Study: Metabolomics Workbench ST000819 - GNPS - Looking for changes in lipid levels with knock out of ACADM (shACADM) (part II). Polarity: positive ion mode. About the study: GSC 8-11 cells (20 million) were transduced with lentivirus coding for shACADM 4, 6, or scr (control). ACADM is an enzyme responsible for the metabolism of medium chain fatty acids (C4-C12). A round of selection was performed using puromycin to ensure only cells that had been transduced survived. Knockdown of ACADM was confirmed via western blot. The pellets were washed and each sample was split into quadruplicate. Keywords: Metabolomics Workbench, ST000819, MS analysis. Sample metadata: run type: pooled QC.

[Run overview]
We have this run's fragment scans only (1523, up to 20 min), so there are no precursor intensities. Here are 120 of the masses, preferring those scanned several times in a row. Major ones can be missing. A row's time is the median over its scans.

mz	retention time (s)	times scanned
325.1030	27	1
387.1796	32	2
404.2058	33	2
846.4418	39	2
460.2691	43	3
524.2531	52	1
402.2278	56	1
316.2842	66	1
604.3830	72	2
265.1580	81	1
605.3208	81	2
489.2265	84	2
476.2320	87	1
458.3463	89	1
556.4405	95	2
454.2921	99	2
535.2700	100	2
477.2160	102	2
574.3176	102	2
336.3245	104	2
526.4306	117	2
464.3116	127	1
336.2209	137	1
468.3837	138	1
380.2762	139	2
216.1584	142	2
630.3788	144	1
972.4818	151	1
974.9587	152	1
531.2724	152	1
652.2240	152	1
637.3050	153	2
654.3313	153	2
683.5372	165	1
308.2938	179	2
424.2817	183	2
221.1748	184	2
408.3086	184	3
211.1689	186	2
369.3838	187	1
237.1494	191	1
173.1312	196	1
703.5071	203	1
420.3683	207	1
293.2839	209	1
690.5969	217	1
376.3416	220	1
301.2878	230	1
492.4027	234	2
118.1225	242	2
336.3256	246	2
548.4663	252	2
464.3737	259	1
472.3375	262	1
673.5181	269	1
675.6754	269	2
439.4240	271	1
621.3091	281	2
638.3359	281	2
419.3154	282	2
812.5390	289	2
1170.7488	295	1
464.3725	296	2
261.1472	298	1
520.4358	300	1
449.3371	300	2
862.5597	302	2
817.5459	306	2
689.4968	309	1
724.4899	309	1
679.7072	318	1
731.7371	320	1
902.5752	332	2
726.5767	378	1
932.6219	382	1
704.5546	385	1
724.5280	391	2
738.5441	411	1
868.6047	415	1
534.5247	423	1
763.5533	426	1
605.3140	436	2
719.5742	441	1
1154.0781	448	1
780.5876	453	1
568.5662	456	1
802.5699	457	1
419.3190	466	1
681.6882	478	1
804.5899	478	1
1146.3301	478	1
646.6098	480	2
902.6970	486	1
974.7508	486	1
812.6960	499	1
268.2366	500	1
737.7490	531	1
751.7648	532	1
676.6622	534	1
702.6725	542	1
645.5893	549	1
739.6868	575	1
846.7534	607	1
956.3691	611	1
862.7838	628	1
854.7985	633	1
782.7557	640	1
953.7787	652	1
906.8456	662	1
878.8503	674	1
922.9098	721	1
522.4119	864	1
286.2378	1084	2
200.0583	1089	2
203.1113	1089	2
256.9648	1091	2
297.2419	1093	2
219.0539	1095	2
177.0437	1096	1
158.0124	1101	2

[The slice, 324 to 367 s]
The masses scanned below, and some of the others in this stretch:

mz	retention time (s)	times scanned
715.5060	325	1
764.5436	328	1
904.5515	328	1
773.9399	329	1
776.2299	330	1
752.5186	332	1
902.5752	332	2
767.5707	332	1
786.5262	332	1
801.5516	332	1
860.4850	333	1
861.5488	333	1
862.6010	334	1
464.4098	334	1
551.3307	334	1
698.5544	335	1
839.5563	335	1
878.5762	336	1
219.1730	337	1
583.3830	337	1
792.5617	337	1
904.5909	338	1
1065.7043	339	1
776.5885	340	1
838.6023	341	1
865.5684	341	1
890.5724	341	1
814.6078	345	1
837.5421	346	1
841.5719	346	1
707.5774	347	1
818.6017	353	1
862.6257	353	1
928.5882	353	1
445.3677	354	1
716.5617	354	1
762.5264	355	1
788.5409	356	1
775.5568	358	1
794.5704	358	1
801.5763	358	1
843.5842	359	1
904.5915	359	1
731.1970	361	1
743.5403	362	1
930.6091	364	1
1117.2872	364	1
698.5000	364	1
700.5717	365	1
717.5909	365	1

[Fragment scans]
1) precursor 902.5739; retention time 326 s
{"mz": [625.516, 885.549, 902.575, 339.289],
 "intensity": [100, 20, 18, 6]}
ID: C47H85NO13P+; most likely C47H81O13P as [M+NH4]+. No structure assigned. Likely class: Glycerophospholipids.
Fragment ions:
339.289 C21H39O3+
885.549 C47H82O13P+ (loss of NH3)
902.575 C47H85NO13P+ precursor

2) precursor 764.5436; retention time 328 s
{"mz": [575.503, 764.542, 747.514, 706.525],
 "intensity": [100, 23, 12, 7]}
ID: PG 34:2, C40H75O10P, [M+NH4]+; phosphatidylglycerol (or its isomer BMP) by its class-specific fragments. Sum composition; the individual chains are not resolved.
Fragment ions:
575.503 C37H67O4+
747.514 C40H76O10P+ (loss of NH3)
764.542 C40H79NO10P+ precursor

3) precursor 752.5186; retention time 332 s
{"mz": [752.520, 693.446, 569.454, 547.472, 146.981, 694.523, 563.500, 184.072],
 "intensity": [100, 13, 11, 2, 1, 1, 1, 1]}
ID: C40H76NNaO8P+; most likely C40H76NO8P as [M+Na]+. No structure assigned.
Fragment ions:
146.981 C2H5NaO4P+
693.446 C37H67NaO8P+ (loss of C3H9N)
752.520 C40H76NNaO8P+ precursor

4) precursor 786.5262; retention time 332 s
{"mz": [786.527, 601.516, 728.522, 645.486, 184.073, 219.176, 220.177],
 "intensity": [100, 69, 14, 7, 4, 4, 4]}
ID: [M+H]+ of PS 36:3, C42H76NO10P (rule-based lipid annotation).
Fragment ions:
601.516 C39H69O4+
645.486 C36H70O7P+
728.522 C40H75NO8P+ (loss of C2H2O2)
786.527 C42H77NO10P+ precursor

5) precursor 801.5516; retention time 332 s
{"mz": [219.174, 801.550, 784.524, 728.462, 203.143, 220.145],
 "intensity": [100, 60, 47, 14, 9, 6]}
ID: Tentatively Irganox 3114, CC(C)(C)c1cc(Cn2c(=O)n(Cc3cc(C(C)(C)C)c(O)c(C(C)(C)C)c3)c(=O)n(Cc3cc(C(C)(C)C)c(O)c(C(C)(C)C)c3)c2=O)cc(C(C)(C)C)c1O (C48H69N3O6, [M+NH4]+). Likely class: Benzene and substituted derivatives.
Fragment ions:
203.143 C14H19O+
219.174 C15H23O+
220.145 C12H18N3O+
728.462 C44H62N3O6+ (loss of C4H11N)
784.524 C48H70N3O6+ (loss of NH3)
801.550 C48H73N4O6+ precursor
Ranked candidates for C48H69N3O6 [M+NH4]+:
Irganox 3114, CC(C)(C)c1cc(Cn2c(=O)n(Cc3cc(C(C)(C)C)c(O)c(C(C)(C)C)c3)c(=O)n(Cc3cc(C(C)(C)C)c(O)c(C(C)(C)C)c3)c2=O)cc(C(C)(C)C)c1O: 66%
something else: 34%

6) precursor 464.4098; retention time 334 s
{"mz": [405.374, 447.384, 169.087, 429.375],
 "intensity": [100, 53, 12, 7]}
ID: The ion is C29H54NO3+.
Fragment ions:
169.087 C9H13O3+
405.374 C27H49O2+ (loss of C2H5NO)
429.375 C29H49O2+ (loss of H2O + NH3)
447.384 C29H51O3+ (loss of NH3)

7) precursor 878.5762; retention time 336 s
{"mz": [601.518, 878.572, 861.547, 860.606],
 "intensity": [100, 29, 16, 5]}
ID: [M+NH4]+ of PI 36:3, C45H81O13P (rule-based lipid annotation). Only the total of carbons and double bonds is known.
Fragment ions:
601.518 C39H69O4+
861.547 C45H82O13P+ (loss of NH3)
878.572 C45H85NO13P+ precursor

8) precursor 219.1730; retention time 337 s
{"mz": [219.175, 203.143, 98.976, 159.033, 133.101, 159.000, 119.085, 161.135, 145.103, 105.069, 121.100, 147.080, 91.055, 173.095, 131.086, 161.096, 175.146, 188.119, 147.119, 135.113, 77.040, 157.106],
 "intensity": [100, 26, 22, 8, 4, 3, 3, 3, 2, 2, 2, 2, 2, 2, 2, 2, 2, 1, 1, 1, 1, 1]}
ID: The ion is C15H23O+.

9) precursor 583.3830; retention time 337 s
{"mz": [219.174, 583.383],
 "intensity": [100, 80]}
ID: Best ion formula, uncertain: C33H51N4O5+.
Fragment ions:
219.174 C15H23O+
583.383 C33H51N4O5+ precursor
Ranked candidates for C33H47N3O5 [M+NH4]+:
CC(C)(C)c1cc(Cn2c(=O)[nH]c(=O)n(Cc3cc(C(C)(C)C)c(O)c(C(C)(C)C)c3)c2=O)cc(C(C)(C)C)c1O: 46%
something else: 54%

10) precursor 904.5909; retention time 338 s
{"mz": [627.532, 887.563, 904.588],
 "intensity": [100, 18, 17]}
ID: C47H87NO13P+; most likely C47H83O13P as [M+NH4]+. No structure assigned. Likely class: Glycerophospholipids.
Fragment ions:
627.532 C41H71O4+
887.563 C47H84O13P+ (loss of NH3)
904.588 C47H87NO13P+ precursor

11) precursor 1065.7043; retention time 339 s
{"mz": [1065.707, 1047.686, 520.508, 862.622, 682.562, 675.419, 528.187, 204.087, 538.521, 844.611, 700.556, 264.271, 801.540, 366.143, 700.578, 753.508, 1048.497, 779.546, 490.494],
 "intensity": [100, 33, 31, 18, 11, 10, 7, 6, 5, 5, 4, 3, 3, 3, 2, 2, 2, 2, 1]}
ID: The ion is C54H101N2O18+.

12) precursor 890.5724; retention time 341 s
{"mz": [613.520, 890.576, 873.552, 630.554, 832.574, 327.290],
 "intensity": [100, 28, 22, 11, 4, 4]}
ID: Lipid: PI 37:4 (C46H81O13P, [M+NH4]+).
Fragment ions:
327.290 C20H39O3+
613.520 C40H69O4+
873.552 C46H82O13P+ (loss of NH3)
890.576 C46H85NO13P+ precursor

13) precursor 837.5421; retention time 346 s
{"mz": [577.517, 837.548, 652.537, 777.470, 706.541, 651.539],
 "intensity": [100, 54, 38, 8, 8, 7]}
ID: C43H82O13P+; most likely C43H81O13P as [M+H]+. No structure assigned.
Fragment ions:
577.517 C37H69O4+
651.539 C36H75O9+
837.548 C43H82O13P+ precursor

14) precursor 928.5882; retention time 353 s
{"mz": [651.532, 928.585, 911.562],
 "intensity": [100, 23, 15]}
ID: phosphatidylinositol; PI 40:6; C49H83O13P; [M+NH4]+. Sum composition; the individual chains are not resolved.
Fragment ions:
911.562 C49H84O13P+ (loss of NH3)
928.585 C49H87NO13P+ precursor

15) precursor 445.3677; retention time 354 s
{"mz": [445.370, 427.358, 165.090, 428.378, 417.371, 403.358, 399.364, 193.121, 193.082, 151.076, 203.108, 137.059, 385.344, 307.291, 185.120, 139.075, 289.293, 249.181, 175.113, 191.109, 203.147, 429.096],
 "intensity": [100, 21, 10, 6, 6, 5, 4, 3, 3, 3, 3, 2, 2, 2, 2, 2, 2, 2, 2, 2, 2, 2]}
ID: The ion is C29H49O3+.
Fragment ions:
137.059 C8H9O2+
139.075 C8H11O2+
165.090 C10H13O2+
193.121 C12H17O2+
385.344 C27H45O+ (loss of C2H4O2)
399.364 C28H47O+ (loss of CH2O2)
403.358 C27H47O2+ (loss of C2H2O)
417.371 C28H49O2+ (loss of CO)
427.358 C29H47O2+ (loss of H2O)
445.370 C29H49O3+ precursor

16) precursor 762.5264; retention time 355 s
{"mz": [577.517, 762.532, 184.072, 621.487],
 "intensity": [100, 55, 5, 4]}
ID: The ion is C40H77NO10P+. Likely class: Glycerophospholipids.
Fragment ions:
577.517 C37H69O4+
621.487 C34H70O7P+
762.532 C40H77NO10P+ precursor

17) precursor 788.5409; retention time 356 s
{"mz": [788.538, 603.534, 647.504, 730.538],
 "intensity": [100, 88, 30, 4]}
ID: PS 36:2, C42H78NO10P, [M+H]+; phosphatidylserine by its class-specific fragments.
Fragment ions:
603.534 C39H71O4+
730.538 C40H77NO8P+ (loss of C2H2O2)
788.538 C42H79NO10P+ precursor

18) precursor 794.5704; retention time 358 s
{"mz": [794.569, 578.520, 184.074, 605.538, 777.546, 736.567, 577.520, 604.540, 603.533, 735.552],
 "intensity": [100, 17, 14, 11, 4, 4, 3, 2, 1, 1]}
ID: Level 4: C45H81NO8P+.
Fragment ions:
184.074 C5H15NO4P+
577.520 C37H69O4+
603.533 C39H71O4+
604.540 C35H75NO4P+
736.567 C43H79NO6P+ (loss of C2H2O2)
777.546 C45H78O8P+ (loss of NH3)
794.569 C45H81NO8P+ precursor

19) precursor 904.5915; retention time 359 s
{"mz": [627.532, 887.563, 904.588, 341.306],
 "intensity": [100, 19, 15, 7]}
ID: C47H87NO13P+; most likely C47H83O13P as [M+NH4]+. No structure assigned. Likely class: Glycerophospholipids.
Fragment ions:
341.306 C21H41O3+
627.532 C41H71O4+
887.563 C47H84O13P+ (loss of NH3)
904.588 C47H87NO13P+ precursor

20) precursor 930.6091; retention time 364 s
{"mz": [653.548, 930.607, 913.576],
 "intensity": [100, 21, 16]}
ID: C49H89NO13P+; most likely C49H85O13P as [M+NH4]+. No structure assigned. Likely class: Glycerophospholipids.
Fragment ions:
913.576 C49H86O13P+ (loss of NH3)
930.607 C49H89NO13P+ precursor

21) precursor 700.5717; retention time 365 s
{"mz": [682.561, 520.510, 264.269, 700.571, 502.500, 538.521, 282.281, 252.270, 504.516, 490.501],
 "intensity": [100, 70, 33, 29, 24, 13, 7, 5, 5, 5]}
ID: The fragments point to hexosylceramide: HexCer 18:1;O2/16:0, C40H77NO8, [M+H]+. Double-bond positions are not determined.
Fragment ions:
252.270 C17H34N+
264.269 C18H34N+
282.281 C18H36NO+
490.501 C33H64NO+
502.500 C34H64NO+
504.516 C34H66NO+
520.510 C34H66NO2+
538.521 C34H68NO3+
682.561 C40H76NO7+ (loss of H2O)
700.571 C40H78NO8+ precursor

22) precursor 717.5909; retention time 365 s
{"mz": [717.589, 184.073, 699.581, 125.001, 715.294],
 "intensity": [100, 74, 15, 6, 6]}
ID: Level 3: SM 35:1;O2 | C40H81N2O6P | [M+H]+. Only the total of carbons and double bonds is known.
Fragment ions:
125.001 C2H6O4P+
184.073 C5H15NO4P+
699.581 C40H80N2O5P+ (loss of H2O)
717.589 C40H82N2O6P+ precursor

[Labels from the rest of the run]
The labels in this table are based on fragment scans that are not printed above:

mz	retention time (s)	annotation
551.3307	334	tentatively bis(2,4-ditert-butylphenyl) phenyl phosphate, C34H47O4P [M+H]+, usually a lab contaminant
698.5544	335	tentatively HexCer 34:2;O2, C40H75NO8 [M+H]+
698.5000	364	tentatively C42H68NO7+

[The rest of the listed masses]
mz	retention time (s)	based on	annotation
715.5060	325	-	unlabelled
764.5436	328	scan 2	PG 34:2 or its isomer BMP, C40H75O10P [M+NH4]+
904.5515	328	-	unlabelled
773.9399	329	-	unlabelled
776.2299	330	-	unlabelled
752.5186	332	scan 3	probably C40H76NO8P [M+Na]+
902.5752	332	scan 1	probably C47H81O13P [M+NH4]+
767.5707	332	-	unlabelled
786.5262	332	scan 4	PS 36:3, C42H76NO10P [M+H]+
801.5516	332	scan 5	tentatively Irganox 3114, C48H69N3O6 [M+NH4]+, usually a lab contaminant
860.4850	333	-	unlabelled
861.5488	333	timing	probably [M+H]+ of the molecule that gives 878.5762 (PI 36:3)
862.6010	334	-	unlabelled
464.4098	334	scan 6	C29H54NO3+
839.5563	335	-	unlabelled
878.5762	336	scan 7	PI 36:3, C45H81O13P [M+NH4]+
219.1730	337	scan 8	probably C15H23O+
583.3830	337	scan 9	tentatively C33H51N4O5+
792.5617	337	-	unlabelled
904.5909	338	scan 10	probably C47H83O13P [M+NH4]+
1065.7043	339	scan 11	probably C54H101N2O18+
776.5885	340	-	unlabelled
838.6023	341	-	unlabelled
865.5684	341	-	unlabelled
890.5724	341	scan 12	PI 37:4, C46H81O13P [M+NH4]+
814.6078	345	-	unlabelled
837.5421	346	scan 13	probably C43H81O13P [M+H]+
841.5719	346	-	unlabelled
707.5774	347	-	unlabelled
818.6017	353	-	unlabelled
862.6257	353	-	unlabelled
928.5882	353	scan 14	PI 40:6, C49H83O13P [M+NH4]+
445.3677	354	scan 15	C29H49O3+
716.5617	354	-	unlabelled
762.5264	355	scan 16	C40H77NO10P+
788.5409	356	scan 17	PS 36:2, C42H78NO10P [M+H]+
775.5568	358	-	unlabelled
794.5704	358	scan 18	C45H81NO8P+
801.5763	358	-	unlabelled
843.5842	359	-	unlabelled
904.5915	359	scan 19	probably C47H83O13P [M+NH4]+
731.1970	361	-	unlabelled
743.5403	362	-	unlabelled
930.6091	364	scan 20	probably C49H85O13P [M+NH4]+
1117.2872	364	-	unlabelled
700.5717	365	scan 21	HexCer 18:1;O2/16:0, C40H77NO8 [M+H]+
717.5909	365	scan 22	SM 35:1;O2, C40H81N2O6P [M+H]+

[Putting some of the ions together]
- At 336 s, 2 masses probably come from one molecule, PI 36:3 (C45H81O13P): 878.5762 [M+NH4]+ and 861.5488 [M+H]+.